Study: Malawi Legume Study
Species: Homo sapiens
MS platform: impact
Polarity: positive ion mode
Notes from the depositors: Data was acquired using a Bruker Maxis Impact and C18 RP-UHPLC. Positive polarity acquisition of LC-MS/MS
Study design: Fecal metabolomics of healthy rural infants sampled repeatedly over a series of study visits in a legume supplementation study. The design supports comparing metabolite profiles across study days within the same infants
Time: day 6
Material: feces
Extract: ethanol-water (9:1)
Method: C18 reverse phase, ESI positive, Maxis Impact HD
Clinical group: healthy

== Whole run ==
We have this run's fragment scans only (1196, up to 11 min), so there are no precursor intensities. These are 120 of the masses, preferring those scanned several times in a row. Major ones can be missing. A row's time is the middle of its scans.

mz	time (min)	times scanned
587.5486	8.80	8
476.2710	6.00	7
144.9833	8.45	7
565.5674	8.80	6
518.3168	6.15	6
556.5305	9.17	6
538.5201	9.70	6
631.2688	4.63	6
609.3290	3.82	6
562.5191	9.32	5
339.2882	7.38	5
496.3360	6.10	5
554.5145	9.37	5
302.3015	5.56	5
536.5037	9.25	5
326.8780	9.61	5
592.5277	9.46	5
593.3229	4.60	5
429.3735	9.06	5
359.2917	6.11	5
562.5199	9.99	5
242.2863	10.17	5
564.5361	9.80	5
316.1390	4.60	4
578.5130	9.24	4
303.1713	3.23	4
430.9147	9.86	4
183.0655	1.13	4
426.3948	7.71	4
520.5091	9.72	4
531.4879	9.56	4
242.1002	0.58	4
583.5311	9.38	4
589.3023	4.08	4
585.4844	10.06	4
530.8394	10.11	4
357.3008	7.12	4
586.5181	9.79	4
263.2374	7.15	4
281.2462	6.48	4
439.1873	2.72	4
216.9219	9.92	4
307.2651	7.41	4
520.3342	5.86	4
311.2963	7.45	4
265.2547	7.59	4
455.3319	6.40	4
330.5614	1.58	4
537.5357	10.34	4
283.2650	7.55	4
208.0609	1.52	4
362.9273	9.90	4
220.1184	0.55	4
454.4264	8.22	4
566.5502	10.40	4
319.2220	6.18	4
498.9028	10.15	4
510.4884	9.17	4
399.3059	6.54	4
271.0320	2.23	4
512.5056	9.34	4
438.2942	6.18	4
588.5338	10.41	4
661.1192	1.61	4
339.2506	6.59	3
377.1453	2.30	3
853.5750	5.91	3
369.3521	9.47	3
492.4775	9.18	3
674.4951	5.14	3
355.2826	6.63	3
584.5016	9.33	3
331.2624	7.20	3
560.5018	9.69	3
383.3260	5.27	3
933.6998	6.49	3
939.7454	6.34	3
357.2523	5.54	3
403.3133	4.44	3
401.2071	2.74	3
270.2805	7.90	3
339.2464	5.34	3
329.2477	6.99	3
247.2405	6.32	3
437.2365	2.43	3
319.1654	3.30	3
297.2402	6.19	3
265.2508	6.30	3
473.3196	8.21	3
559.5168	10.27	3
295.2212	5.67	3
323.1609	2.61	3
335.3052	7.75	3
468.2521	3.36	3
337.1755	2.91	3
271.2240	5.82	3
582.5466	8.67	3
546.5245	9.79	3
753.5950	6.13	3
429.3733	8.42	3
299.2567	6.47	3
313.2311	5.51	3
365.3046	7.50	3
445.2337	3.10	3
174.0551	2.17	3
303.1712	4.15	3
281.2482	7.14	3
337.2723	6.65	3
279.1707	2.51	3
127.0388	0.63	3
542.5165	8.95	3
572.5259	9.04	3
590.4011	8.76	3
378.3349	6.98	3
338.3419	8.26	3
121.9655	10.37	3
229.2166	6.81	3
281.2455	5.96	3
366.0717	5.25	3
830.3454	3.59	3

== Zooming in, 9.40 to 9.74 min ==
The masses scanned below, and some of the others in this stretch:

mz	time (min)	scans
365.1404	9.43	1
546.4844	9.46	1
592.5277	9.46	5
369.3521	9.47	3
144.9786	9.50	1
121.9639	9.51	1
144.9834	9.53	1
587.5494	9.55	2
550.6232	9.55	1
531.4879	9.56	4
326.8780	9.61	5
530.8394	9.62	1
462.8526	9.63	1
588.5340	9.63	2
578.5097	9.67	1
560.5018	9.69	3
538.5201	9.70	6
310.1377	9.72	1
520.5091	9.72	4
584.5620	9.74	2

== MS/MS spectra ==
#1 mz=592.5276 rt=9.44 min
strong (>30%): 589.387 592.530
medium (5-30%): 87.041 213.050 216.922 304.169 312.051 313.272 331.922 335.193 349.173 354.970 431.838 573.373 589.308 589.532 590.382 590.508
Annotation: Tentative composition C37H70NO4+. A better scan would help confirm this.

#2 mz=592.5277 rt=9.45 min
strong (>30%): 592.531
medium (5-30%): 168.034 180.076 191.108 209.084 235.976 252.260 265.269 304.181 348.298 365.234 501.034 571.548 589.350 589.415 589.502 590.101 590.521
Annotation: Tentative composition C37H70NO4+. A better scan would help confirm this.

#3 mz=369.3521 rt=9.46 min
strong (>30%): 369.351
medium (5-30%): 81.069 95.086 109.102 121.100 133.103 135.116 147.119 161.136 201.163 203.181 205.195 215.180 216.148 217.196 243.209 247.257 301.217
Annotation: The ion is C27H45+.

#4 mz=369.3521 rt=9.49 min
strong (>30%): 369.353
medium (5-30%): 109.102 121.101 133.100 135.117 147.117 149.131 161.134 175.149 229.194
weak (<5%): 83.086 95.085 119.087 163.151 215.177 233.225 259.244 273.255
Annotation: Likely formula C27H48O2 ([M+H-2H2O]+, ion C27H45+). Likely class: Steroids and steroid derivatives.
Possible structures for C27H48O2 [M+H-2H2O]+ (probability):
  5-beta-cholestan-3-beta,6-beta-diol, CC(C)CCCC(C)C1CCC2C3CC(O)C4CC(O)CCC4(C)C3CCC12C, p=13%
  CC(C)CCCC(C)C1CCC2C3CCC4CC(O)CC(O)C4(C)C3CCC12C, p=6%
  5beta-cholestane-3alpha,7alpha-diol, CC(C)CCCC(C)C1CCC2C3C(O)CC4CC(O)CCC4(C)C3CCC12C, p=5%
  5alpha-Hydroxycholesterol, CC(C)CCCC(C)C1CCC2C3CCC4(O)CC(O)CCC4(C)C3CCC12C, p=5%
  something else, p=71%
Fragment ions:
  369.353: C27H45+ (precursor)
  259.244: C19H31+
  233.225: C17H29+
  229.194: C17H25+
  175.149: C13H19+
  149.131: C11H17+
  147.117: C11H15+
  135.117: C10H15+
  133.100: C10H13+
  121.101: C9H13+
  109.102: C8H13+
  95.085: C7H11+
  83.086: C6H11+

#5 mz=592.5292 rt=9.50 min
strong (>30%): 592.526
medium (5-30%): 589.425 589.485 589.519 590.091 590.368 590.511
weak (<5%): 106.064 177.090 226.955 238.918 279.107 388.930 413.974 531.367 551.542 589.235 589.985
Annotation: Tentative composition C37H70NO4+. A better scan would help confirm this.

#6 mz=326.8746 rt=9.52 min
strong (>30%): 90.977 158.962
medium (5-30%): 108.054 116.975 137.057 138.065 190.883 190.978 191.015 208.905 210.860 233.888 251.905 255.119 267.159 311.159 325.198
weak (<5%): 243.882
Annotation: Probably not a sample metabolite as such: salt cluster ion, C2H4O4Cl2F3Na3K+. A better scan would help confirm this.

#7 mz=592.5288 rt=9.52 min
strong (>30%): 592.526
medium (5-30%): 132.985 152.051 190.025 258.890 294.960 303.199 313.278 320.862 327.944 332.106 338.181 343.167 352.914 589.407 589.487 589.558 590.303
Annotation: Tentative composition C37H70NO4+. A better scan would help confirm this.

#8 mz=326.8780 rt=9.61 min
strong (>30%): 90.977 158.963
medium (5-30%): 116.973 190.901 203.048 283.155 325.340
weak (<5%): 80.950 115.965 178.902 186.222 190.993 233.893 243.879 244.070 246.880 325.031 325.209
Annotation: Reads as inorganic or metal-containing ion.

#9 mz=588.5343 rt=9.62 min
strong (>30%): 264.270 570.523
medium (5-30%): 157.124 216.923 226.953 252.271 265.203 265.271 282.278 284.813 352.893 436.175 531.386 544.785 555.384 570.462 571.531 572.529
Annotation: A weak lead: Cer 38:4;O2, C38H69NO3, [M+H]+. A better scan would help confirm this.
Fragment ions:
  570.523: C38H68NO2+ (loss of H2O)
  282.278: C18H36NO+
  264.270: C18H34N+

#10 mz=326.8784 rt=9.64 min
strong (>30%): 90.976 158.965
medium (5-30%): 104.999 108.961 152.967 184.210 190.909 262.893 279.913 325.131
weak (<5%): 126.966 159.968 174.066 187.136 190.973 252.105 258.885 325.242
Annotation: Probably not a sample metabolite as such: salt cluster ion, C2H6O6Cl2Na4K+. A better scan would help confirm this.

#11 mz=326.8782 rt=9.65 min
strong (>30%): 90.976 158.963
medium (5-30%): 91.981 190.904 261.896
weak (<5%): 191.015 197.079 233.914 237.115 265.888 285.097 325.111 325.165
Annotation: Probably not a sample metabolite as such: salt cluster ion, C2H6O6Cl2Na4K+.

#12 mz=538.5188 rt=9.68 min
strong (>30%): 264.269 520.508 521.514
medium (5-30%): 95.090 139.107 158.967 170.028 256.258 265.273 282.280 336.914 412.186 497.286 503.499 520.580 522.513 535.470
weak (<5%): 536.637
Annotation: Lipid: Cer 18:1;O2/16:0 (C34H67NO3, [M+H]+).
Fragment ions:
  520.508: C34H66NO2+ (loss of H2O)
  282.280: C18H36NO+
  264.269: C18H34N+

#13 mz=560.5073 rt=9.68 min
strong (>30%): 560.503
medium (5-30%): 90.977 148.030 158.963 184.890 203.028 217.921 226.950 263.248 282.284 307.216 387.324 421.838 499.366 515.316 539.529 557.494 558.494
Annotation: Appears at about the same time as scan 12, and together they fit one molecule, C34H67NO3, as [M+H]+ there and [M+Na]+ here. Without that clue: Tentative composition C36H66NO3+. A better scan would help confirm this.

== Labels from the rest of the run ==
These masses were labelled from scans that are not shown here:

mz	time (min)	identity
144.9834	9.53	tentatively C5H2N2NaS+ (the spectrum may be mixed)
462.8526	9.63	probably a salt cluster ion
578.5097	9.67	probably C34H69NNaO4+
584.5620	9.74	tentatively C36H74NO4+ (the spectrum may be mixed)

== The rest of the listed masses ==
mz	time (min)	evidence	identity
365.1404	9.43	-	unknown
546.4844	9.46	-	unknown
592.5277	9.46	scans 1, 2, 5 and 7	tentatively C37H70NO4+
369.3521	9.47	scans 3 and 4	probably C27H48O2 [M+H-2H2O]+
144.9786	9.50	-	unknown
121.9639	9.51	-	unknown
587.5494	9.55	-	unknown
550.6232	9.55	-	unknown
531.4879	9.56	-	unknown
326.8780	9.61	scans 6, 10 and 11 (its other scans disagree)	probably a salt cluster ion
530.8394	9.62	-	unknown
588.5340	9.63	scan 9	tentatively Cer 38:4;O2, C38H69NO3 [M+H]+
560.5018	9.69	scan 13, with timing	tentatively C36H66NO3+, though it may just be [M+Na]+ of the molecule that gives 538.5201 (Cer 18:1;O2/16:0)
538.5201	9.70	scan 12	Cer 18:1;O2/16:0, C34H67NO3 [M+H]+
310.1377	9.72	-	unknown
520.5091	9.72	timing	probably [M+H-H2O]+ of the molecule that gives 538.5201 (Cer 18:1;O2/16:0)

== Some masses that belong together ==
- At 9.70 min, 2 masses probably come from one molecule, Cer 18:1;O2/16:0 (C34H67NO3): 538.5201 [M+H]+ and 520.5091 [M+H-H2O]+.